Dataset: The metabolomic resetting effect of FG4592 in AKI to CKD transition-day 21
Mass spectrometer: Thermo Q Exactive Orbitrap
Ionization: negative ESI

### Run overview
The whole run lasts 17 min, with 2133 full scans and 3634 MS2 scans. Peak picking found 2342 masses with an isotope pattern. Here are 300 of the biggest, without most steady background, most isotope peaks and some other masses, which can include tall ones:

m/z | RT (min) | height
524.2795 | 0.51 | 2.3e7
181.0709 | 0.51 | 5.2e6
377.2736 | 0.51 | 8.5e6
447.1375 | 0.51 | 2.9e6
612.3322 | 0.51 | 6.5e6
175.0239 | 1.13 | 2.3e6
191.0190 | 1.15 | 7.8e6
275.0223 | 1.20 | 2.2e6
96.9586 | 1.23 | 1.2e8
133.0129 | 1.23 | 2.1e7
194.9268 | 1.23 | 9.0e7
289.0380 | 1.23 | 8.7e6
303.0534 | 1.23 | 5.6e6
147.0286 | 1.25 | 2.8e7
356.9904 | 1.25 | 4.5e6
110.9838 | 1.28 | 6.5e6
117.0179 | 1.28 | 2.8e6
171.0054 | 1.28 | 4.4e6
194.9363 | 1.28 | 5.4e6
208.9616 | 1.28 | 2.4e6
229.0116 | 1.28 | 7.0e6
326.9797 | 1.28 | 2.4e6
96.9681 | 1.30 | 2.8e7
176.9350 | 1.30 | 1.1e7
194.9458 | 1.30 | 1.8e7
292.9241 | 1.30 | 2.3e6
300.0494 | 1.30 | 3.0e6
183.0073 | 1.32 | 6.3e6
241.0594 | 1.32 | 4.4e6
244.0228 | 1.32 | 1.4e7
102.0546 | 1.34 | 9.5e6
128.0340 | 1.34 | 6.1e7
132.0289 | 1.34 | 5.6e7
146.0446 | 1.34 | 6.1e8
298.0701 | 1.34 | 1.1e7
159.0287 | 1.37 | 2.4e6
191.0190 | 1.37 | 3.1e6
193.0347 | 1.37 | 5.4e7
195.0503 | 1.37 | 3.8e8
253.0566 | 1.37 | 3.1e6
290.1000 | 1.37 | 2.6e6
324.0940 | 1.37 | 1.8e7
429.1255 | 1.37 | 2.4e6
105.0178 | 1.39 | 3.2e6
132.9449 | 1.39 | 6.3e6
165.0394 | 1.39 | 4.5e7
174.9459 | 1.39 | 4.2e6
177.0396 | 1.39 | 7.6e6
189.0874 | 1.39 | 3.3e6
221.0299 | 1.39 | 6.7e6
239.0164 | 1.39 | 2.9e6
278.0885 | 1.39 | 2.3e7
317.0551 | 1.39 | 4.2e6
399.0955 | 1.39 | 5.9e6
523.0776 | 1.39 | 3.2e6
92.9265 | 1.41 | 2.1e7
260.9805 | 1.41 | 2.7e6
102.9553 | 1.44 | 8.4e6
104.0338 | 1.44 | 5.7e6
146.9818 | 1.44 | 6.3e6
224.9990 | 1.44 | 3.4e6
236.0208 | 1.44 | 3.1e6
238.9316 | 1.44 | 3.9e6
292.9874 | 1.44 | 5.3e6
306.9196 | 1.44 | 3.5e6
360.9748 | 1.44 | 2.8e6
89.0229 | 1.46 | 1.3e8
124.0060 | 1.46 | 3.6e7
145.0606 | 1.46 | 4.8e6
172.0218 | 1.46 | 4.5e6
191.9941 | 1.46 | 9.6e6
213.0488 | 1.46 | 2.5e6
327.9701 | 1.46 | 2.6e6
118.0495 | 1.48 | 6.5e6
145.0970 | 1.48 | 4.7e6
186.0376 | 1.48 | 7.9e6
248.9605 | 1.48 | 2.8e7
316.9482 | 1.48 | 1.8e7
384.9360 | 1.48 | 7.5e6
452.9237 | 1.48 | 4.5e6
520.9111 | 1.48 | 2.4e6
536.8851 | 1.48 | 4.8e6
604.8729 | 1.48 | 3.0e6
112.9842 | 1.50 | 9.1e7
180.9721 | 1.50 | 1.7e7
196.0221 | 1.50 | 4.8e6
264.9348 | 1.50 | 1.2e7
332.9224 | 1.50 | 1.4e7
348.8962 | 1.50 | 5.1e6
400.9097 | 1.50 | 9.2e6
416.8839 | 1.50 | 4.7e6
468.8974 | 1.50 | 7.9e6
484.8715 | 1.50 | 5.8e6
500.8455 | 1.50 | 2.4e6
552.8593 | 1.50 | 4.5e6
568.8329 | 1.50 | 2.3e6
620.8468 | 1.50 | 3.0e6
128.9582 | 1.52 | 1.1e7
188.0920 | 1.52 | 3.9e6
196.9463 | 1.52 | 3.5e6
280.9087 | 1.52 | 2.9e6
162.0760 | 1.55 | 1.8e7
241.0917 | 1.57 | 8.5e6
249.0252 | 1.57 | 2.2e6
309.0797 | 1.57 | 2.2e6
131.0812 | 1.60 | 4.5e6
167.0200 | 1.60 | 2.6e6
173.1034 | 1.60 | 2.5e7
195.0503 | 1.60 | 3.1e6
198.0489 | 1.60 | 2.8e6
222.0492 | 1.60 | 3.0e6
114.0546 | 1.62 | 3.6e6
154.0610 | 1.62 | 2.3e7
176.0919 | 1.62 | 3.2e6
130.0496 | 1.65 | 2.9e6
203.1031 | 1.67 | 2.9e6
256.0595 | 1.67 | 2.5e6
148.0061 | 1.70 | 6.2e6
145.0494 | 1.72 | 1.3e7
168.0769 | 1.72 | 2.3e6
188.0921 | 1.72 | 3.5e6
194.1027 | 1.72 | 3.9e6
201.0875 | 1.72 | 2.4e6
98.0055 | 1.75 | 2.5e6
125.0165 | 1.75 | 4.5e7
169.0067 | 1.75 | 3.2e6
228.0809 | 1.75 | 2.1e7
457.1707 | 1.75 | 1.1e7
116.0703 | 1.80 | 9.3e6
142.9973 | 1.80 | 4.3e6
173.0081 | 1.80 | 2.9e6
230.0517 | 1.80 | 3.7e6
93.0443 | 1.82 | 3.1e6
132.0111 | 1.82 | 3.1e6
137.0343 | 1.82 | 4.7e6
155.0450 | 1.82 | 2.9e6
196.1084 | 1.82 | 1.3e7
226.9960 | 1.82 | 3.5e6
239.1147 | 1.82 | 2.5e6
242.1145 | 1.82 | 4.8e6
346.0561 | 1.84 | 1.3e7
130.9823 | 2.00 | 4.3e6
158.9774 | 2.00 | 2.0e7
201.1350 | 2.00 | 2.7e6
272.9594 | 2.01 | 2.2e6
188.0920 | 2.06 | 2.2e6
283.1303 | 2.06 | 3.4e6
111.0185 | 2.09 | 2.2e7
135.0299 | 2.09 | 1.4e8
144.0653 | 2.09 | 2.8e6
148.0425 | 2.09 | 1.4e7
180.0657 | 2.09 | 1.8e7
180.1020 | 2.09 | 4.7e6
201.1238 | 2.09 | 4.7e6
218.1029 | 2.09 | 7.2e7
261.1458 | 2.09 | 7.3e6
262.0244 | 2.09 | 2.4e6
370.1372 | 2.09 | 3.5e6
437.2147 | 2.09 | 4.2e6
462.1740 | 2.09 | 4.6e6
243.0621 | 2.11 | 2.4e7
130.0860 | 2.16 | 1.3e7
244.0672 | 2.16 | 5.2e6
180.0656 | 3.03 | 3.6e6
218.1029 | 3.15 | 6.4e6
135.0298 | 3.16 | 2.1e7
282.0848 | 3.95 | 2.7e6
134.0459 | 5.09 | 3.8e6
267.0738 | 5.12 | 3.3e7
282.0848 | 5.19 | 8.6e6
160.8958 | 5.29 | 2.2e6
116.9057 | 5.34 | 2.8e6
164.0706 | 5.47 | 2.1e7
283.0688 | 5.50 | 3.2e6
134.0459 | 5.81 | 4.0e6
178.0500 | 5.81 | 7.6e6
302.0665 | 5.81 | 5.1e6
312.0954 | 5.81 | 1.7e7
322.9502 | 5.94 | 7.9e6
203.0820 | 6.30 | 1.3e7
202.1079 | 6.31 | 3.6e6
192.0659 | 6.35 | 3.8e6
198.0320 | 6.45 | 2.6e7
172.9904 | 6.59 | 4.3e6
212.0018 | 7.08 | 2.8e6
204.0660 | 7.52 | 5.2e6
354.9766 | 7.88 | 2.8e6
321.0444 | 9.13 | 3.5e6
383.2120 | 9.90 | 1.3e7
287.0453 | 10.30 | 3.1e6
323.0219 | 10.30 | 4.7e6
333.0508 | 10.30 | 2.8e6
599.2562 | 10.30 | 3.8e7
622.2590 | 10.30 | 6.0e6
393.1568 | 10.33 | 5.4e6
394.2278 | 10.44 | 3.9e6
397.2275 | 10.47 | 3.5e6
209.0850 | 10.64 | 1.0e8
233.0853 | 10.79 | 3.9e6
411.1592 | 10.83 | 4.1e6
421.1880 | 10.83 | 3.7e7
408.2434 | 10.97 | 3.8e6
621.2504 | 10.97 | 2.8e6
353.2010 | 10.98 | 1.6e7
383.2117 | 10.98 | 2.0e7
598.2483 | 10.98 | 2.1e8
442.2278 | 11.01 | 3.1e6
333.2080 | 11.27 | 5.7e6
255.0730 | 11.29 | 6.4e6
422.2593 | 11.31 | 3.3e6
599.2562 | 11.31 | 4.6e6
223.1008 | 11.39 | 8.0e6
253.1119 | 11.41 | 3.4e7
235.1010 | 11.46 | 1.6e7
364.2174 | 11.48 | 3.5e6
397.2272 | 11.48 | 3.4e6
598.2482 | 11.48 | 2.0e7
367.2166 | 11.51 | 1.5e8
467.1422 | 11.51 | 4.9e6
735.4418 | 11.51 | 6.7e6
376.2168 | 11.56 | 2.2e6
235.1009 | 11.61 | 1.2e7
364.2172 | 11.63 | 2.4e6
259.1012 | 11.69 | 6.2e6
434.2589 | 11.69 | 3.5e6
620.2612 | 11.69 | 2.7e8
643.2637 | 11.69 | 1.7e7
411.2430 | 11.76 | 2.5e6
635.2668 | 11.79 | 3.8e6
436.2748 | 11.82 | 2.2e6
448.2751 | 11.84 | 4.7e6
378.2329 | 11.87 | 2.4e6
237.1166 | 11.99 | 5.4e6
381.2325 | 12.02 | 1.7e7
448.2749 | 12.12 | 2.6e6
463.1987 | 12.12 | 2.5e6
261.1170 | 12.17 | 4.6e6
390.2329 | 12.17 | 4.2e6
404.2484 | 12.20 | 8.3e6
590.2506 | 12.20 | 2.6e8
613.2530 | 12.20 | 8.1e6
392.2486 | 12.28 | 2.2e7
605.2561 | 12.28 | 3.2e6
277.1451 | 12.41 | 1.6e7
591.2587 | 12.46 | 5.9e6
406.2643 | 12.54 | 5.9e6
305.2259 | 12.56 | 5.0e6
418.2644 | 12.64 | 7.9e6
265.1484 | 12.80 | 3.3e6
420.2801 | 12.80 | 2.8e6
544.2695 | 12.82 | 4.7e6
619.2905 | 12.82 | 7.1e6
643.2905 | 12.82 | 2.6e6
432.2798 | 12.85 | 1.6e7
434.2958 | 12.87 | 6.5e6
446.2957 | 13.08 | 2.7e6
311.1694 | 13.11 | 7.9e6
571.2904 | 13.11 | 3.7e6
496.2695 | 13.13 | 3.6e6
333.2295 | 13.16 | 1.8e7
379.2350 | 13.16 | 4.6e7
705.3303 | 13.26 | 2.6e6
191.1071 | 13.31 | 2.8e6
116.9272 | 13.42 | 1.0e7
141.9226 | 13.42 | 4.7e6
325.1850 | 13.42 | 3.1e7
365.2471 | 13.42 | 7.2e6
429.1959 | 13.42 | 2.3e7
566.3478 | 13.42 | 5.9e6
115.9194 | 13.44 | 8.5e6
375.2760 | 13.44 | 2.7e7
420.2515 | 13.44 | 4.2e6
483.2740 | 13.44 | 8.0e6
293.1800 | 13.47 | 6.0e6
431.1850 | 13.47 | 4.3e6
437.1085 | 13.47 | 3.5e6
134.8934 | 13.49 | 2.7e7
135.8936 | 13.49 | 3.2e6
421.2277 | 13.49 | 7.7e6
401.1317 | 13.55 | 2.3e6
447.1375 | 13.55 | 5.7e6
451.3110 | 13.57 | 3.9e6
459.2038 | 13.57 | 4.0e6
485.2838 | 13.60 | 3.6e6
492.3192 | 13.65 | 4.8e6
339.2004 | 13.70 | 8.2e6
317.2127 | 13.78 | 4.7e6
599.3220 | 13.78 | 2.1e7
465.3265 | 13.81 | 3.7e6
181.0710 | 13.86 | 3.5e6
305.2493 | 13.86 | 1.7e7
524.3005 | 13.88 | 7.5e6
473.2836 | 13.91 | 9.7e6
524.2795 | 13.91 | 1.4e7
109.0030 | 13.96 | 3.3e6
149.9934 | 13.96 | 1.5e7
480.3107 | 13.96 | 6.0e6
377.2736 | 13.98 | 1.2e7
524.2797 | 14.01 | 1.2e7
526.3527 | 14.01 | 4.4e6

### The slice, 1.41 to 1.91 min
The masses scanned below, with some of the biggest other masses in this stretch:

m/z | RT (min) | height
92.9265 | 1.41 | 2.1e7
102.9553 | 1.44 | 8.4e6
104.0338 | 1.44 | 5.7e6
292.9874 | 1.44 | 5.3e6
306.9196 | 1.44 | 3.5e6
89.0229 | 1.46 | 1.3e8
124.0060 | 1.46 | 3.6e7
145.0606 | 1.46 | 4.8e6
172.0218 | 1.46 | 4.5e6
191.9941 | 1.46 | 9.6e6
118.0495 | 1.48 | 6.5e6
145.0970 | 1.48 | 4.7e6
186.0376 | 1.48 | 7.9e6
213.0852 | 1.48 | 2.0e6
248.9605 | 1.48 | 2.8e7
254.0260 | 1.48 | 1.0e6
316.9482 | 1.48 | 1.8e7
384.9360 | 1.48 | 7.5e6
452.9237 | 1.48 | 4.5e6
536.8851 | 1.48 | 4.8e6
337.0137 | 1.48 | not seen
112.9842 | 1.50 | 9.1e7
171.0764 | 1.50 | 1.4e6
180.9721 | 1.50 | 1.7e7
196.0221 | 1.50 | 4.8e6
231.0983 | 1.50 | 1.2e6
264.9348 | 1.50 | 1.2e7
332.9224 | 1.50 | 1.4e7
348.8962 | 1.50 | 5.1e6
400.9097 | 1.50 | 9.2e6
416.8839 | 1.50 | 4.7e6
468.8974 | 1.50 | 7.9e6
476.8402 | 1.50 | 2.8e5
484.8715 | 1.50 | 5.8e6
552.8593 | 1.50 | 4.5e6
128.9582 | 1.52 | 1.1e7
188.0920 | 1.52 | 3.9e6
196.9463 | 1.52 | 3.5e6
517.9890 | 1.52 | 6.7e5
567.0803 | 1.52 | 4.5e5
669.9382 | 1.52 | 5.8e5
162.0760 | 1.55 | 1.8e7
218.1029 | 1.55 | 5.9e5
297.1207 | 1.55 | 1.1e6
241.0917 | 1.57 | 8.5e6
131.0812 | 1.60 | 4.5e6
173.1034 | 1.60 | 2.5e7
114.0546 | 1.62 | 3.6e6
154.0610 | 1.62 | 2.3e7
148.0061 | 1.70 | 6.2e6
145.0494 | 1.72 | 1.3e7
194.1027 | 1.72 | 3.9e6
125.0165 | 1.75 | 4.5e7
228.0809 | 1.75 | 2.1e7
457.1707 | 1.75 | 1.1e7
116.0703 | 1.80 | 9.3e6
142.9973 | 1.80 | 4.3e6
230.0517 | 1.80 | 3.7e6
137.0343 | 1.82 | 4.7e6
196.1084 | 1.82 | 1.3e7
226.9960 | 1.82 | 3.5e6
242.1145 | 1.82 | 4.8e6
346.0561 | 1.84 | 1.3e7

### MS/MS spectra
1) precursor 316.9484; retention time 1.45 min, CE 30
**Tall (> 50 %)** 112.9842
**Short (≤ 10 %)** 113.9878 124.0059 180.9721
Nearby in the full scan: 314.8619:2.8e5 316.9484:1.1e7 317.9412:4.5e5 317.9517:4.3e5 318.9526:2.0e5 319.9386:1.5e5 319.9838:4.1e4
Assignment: Likely salt cluster ion: C5H5O10Na4-.

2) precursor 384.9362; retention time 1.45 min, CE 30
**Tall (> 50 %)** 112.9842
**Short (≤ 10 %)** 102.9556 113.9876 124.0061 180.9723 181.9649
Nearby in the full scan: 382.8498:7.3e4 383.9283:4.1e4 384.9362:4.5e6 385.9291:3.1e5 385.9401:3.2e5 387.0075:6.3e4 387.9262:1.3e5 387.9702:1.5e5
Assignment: Likely salt cluster ion: C6O6F9Na2-.

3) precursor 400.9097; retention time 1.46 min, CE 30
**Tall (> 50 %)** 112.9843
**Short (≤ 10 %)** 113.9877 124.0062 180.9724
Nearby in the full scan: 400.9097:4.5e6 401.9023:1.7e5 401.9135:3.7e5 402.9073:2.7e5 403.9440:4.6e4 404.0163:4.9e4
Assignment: Likely salt cluster ion: C6H6O12Na4K-.

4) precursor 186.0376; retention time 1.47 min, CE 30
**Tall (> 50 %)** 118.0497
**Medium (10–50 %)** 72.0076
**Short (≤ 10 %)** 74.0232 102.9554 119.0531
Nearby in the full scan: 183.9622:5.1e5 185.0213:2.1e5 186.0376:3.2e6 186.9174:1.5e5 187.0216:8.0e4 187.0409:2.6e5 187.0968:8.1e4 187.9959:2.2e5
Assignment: [M-H+HCOONa]- of C4H9NO3; best candidate, uncertain: threonine, CC(O)C(N)C(=O)O. Another ion of the same compound would help confirm this.
Peaks: 72.0076 C2H2NO2-; 74.0232 C2H4NO2-; 118.0497 C4H8NO3- (loss of CHNaO2)

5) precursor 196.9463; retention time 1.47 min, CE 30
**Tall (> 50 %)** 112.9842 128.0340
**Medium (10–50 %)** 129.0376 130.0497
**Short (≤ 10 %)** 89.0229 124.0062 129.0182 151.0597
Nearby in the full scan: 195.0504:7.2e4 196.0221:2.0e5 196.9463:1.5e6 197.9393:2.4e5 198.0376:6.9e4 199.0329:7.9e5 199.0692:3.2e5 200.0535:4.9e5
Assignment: Likely salt cluster ion: C3H3O6NaK-. This scan alone may not settle the call.

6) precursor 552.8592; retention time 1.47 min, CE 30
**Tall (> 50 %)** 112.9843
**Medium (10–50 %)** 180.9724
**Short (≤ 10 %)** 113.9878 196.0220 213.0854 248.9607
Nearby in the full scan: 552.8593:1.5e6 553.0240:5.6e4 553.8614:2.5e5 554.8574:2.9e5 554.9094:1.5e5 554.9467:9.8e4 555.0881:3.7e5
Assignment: Likely inorganic or metal-containing ion.

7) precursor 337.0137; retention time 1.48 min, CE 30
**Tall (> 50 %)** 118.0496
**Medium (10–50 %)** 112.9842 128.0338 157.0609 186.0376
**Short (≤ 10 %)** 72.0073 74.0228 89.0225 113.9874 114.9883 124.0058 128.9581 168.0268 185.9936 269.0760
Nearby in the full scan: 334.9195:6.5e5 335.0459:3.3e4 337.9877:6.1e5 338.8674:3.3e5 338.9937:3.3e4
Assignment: Small ions: 118.0496 C4H8NO3-, 89.0225 C3H5O3-. No formula scored well. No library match.

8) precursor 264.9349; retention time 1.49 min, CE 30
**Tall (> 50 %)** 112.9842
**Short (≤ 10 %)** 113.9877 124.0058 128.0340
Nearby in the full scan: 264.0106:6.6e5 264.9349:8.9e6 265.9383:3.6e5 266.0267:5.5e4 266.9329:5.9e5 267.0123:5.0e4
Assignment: Likely inorganic or metal-containing ion. This scan alone may not settle the call.

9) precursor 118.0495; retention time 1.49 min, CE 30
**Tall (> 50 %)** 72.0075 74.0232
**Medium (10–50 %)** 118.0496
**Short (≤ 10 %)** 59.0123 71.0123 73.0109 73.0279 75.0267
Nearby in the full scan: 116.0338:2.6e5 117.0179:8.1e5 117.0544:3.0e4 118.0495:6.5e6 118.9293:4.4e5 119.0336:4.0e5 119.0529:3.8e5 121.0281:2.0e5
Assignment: Comes out with scan 4, and the two masses fit one molecule, C4H9NO3, as [M-H+HCOONa]- there and [M-H]- here. The ion is then C4H8NO3-.
Possible structures for C4H9NO3 [M-H]- (probability): threonine, CC(O)C(N)C(=O)O 0.25; 2,3-dihydroxybutanamide, CC(O)C(O)C(N)=O 0.16; O-methylserine, COCC(N)C(=O)O 0.09; other 0.50
Peaks: 59.0123 C2H3O2- (loss of C2H5NO); 72.0075 C2H2NO2- (loss of C2H6O); 73.0279 C3H5O2- (loss of CH3NO); 74.0232 C2H4NO2- (loss of C2H4O); 118.0496 precursor

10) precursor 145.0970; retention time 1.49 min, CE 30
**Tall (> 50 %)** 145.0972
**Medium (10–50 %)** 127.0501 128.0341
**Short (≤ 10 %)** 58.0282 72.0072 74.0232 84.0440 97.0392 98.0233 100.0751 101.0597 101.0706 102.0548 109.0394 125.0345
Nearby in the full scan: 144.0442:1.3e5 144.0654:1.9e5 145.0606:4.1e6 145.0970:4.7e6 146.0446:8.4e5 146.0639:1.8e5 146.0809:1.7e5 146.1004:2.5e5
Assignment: C6H13N2O2-; most likely C6H14N2O2 as [M-H]-. No structure assigned.

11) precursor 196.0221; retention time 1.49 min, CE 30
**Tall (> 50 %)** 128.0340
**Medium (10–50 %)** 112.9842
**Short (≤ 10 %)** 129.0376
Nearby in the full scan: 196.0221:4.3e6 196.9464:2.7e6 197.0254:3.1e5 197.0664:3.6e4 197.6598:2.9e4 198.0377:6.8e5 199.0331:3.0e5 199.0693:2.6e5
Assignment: Best ion formula, uncertain: C8H6NO5-.
Possible structures (probability): (2-nitrophenoxy)acetic acid, O=C(O)COc1ccccc1[N+](=O)[O-] as [M-H]- 0.13; 2-Nitrobenzaldehyde, O=Cc1ccccc1[N+](=O)[O-] as [M+HCOO]- 0.04; other 0.83

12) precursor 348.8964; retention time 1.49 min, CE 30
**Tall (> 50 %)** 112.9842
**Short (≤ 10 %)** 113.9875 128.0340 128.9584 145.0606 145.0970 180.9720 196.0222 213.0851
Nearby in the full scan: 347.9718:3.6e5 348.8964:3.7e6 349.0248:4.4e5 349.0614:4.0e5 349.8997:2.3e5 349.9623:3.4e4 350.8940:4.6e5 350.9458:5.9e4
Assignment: Likely salt cluster ion: C5H3O8F3NaK2-.

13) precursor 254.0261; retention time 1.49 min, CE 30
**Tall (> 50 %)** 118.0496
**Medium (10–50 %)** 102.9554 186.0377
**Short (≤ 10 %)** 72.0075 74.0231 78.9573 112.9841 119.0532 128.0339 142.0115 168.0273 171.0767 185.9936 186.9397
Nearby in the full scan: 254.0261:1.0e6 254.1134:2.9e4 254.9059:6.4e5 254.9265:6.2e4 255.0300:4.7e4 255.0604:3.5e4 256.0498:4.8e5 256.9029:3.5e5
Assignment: Small ions: 128.0339 C5H6NO3-, 118.0496 C4H8NO3-. Tentative formulas, best first: C6H12N3O4S2- 0.30. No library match.

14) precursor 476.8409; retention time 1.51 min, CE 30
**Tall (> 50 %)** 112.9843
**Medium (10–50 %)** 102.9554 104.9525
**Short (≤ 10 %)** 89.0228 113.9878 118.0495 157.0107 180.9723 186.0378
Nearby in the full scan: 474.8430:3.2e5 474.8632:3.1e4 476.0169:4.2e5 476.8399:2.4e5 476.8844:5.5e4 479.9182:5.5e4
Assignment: Likely inorganic or metal-containing ion.

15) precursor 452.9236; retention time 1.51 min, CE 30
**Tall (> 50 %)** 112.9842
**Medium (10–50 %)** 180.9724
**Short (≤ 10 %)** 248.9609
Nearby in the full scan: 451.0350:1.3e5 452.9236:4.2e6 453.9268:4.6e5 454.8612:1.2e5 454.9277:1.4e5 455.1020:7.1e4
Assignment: Likely inorganic or metal-containing ion.

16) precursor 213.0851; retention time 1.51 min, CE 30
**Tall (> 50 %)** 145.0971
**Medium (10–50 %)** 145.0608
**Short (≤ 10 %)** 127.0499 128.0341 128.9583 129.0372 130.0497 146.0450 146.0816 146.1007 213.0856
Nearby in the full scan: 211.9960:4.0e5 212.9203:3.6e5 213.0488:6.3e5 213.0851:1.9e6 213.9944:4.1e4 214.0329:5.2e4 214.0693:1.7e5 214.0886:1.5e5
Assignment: Appears at about the same time as scan 10, and together they fit one molecule, C6H14N2O2, as [M-H]- there and [M-H+HCOONa]- here. The ion is then C7H14N2NaO4-.
Peaks: 128.0341 C5H6NO3-; 145.0608 C5H9N2O3- (loss of C2H5NaO); 145.0971 C6H13N2O2- (loss of CHNaO2); 213.0856 precursor

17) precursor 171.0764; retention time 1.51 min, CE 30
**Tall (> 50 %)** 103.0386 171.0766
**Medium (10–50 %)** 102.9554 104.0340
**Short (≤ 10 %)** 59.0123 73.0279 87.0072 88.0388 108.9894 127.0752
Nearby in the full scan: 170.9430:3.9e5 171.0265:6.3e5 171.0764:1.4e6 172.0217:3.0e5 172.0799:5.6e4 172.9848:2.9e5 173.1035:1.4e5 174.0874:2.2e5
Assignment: Tentatively Glycyl-L-proline, NCC(=O)N1CCCC1C(=O)O or a related isomer (C7H12N2O3, [M-H]-). Class: Carboxylic acids and derivatives. This scan alone may not settle the call.
Possible structures for C7H12N2O3 [M-H]- (probability): Glycyl-L-proline, NCC(=O)N1CCCC1C(=O)O 0.46; other 0.54
Peaks: 59.0123 C2H3O2-; 87.0072 C3H3O3- (loss of C4H8N2); 103.0386 C4H7O3- (loss of C3H4N2); 104.0340 C3H6NO3- (loss of C4H5N); 171.0766 precursor

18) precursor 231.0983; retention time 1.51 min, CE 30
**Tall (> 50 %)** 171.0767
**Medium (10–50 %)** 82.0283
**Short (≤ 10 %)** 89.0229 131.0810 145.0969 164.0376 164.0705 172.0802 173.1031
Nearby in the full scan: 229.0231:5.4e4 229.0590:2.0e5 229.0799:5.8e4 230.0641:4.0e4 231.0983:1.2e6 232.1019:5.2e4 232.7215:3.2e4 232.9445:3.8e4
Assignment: Best ion formula, uncertain: C9H15N2O5-. Another ion of the same compound would help confirm this.
Peaks: 82.0283 C4H4NO-; 89.0229 C3H5O3-; 145.0969 C6H13N2O2- (loss of C3H2O3); 171.0767 C7H11N2O3- (loss of C2H4O2)

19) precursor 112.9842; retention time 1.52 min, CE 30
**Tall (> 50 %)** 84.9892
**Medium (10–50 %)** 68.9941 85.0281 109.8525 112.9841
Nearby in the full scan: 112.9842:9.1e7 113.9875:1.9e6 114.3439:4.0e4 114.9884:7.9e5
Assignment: [M-H]- of C2HF3O2; best candidate, uncertain: Trifluoroacetic acid, O=C(O)C(F)(F)F. This scan alone may not settle the call.
Possible structures for C2HF3O2 [M-H]- (probability): Trifluoroacetic acid, O=C(O)C(F)(F)F 0.70; other 0.30
Peaks: 68.9941 CF3- (loss of CO2); 84.9892 CF3O- (loss of CO); 112.9841 precursor

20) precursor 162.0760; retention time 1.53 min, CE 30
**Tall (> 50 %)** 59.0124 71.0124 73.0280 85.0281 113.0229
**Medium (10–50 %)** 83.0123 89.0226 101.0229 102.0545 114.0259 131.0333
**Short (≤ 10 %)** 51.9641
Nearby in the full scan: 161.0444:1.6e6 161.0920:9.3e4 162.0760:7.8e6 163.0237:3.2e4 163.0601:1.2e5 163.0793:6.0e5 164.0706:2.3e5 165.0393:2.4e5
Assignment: Composition C6H12NO4-; not identified further. Class: Organooxygen compounds.
Peaks: 59.0124 C2H3O2-; 71.0124 C3H3O2- (loss of C3H9NO2); 73.0280 C3H5O2- (loss of C3H7NO2); 83.0123 C4H3O2-; 85.0281 C4H5O2- (loss of C2H7NO2); 89.0226 C3H5O3- (loss of C3H7NO); 101.0229 C4H5O3- (loss of C2H7NO); 102.0545 C4H8NO2- (loss of C2H4O2); 113.0229 C5H5O3-; 131.0333 C5H7O4- (loss of CH5N)

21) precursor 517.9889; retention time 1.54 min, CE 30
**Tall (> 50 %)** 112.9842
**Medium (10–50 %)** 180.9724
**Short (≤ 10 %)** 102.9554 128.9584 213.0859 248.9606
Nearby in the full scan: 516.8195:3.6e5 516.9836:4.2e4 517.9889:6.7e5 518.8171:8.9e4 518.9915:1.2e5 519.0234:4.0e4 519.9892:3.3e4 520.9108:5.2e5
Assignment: Likely inorganic or metal-containing ion.

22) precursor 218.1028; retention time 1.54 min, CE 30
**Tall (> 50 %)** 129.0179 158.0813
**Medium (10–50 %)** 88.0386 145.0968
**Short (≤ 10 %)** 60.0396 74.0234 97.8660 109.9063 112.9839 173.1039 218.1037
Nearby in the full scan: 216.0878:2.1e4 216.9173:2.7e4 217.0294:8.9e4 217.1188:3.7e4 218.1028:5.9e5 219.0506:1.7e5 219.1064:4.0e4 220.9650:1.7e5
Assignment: Composition C9H16NO5-; not identified further.
Peaks: 74.0234 C2H4NO2-; 88.0386 C3H6NO2-; 129.0179 C5H5O4- (loss of C4H11NO); 158.0813 C7H12NO3- (loss of C2H4O2); 218.1037 precursor

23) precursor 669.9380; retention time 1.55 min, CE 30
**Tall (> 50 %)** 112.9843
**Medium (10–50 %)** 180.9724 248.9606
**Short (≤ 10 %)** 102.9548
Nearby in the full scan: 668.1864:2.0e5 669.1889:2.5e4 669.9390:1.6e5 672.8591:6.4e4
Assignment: Likely inorganic or metal-containing ion.

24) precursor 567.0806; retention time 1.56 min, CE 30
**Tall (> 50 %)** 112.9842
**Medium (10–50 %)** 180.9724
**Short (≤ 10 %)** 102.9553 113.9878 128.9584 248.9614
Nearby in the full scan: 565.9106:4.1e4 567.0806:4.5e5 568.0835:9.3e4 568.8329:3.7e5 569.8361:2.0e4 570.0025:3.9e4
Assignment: Likely inorganic or metal-containing ion.

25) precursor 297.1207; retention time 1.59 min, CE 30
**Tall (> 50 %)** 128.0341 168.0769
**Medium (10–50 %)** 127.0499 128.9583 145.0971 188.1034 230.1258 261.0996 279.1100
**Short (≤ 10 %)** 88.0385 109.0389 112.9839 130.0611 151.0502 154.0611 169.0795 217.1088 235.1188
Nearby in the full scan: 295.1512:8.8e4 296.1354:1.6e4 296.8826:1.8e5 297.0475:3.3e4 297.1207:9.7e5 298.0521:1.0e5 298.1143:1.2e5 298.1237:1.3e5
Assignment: Neutral losses: H2O to 279.1100, 2 H2O to 261.0996, C5H7NO3 to 168.0769. Small ions: 128.0341 C5H6NO3-, 88.0385 C3H6NO2-. No formula scored well. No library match.

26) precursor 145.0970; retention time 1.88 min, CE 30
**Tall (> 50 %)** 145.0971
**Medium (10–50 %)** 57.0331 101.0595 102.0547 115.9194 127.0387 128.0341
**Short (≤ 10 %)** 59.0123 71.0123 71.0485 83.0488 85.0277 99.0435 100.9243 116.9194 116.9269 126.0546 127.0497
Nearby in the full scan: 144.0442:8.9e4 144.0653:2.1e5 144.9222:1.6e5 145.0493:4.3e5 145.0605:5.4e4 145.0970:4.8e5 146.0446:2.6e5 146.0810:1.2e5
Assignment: C6H13N2O2-; most likely C6H14N2O2 as [M-H]-. No structure assigned. The spectrum may be mixed.

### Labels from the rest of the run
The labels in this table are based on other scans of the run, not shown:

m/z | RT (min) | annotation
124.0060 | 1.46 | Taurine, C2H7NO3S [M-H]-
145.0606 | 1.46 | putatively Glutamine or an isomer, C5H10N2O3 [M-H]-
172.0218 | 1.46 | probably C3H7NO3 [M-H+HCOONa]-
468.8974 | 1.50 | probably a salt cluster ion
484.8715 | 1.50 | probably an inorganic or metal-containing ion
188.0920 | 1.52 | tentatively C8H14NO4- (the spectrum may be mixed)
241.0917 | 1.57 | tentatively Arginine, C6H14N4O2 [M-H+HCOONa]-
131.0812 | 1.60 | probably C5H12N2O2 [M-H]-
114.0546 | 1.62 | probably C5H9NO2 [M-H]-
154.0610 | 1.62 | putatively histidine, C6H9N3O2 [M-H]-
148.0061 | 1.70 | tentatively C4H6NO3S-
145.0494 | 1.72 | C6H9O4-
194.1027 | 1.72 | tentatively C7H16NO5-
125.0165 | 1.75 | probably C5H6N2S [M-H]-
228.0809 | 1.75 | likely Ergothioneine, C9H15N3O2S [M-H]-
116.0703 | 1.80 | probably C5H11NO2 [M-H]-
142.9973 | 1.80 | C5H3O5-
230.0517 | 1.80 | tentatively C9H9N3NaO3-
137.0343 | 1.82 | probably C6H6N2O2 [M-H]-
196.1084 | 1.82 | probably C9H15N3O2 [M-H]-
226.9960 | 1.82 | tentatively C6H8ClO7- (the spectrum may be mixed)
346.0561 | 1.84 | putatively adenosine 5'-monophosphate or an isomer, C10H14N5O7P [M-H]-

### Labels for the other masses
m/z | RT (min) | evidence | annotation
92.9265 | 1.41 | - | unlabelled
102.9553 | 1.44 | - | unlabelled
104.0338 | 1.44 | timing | probably [M-H]- of the molecule that gives 172.0218 (C3H7NO3)
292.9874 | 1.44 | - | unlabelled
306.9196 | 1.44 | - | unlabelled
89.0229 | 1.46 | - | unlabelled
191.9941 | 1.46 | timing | probably [M-H+HCOONa]- of the molecule that gives 124.0060 (Taurine)
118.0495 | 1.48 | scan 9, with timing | probably [M-H]- of the molecule that gives 186.0376 (tentatively threonine)
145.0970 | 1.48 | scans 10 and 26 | probably C6H14N2O2 [M-H]-
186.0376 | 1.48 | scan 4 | tentatively threonine, C4H9NO3 [M-H+HCOONa]-
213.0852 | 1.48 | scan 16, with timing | probably [M-H+HCOONa]- of the molecule that gives 145.0970 (C6H14N2O2)
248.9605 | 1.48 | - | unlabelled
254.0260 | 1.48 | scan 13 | unlabelled
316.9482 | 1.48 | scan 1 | probably a salt cluster ion
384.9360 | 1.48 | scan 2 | probably a salt cluster ion
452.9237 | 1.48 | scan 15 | probably an inorganic or metal-containing ion
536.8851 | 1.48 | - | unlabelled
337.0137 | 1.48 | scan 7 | unlabelled
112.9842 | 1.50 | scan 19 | tentatively Trifluoroacetic acid, C2HF3O2 [M-H]-, usually a lab contaminant
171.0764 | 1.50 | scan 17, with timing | tentatively Glycyl-L-proline or an isomer, C7H12N2O3 [M-H]-, though it may just be an in-source fragment of the molecule that gives 231.0983 (tentatively C9H15N2O5-)
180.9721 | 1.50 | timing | probably [M-H+HCOONa]- of the molecule that gives 112.9842 (tentatively Trifluoroacetic acid), usually a lab contaminant
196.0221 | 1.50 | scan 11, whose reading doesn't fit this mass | unlabelled
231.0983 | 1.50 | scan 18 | tentatively C9H15N2O5-
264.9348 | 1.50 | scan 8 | probably an inorganic or metal-containing ion
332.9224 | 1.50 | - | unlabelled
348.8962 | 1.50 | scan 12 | probably a salt cluster ion
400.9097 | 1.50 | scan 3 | probably a salt cluster ion
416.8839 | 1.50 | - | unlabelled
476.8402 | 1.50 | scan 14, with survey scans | probably an isotope peak of 474.8427
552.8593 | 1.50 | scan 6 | probably an inorganic or metal-containing ion
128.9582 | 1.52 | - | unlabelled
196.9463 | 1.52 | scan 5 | probably a salt cluster ion
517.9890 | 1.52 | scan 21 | probably an inorganic or metal-containing ion
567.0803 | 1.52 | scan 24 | probably an inorganic or metal-containing ion
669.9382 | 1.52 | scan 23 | probably an inorganic or metal-containing ion
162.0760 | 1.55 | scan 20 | C6H12NO4-
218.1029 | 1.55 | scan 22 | C9H16NO5-
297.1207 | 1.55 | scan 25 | unlabelled
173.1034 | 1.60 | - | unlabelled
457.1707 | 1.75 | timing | probably [2M-H]- of the molecule that gives 228.0809 (likely Ergothioneine)
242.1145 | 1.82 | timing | probably [M+HCOO]- of the molecule that gives 196.1084 (C9H15N3O2)

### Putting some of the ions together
- At 1.46 min, 2 masses probably come from one molecule, Taurine (C2H7NO3S): 124.0060 [M-H]- and 191.9941 [M-H+HCOONa]-.
- At 1.46 min, 2 masses probably come from one molecule, C3H7NO3: 172.0218 [M-H+HCOONa]- and 104.0338 [M-H]-.
- At 1.48 min, 2 masses probably come from one molecule, tentatively threonine (C4H9NO3): 186.0376 [M-H+HCOONa]- and 118.0495 [M-H]-.
- At 1.48 min, 2 masses probably come from one molecule, C6H14N2O2: 145.0970 [M-H]- and 213.0852 [M-H+HCOONa]-.
- At 1.50 min, 2 masses probably come from one molecule, tentatively Trifluoroacetic acid (C2HF3O2), usually a lab contaminant: 112.9842 [M-H]- and 180.9721 [M-H+HCOONa]-.
- At 1.75 min, 2 masses probably come from one molecule, likely Ergothioneine (C9H15N3O2S): 228.0809 [M-H]- and 457.1707 [2M-H]-.
- At 1.82 min, 2 masses probably come from one molecule, C9H15N3O2: 196.1084 [M-H]- and 242.1145 [M+HCOO]-.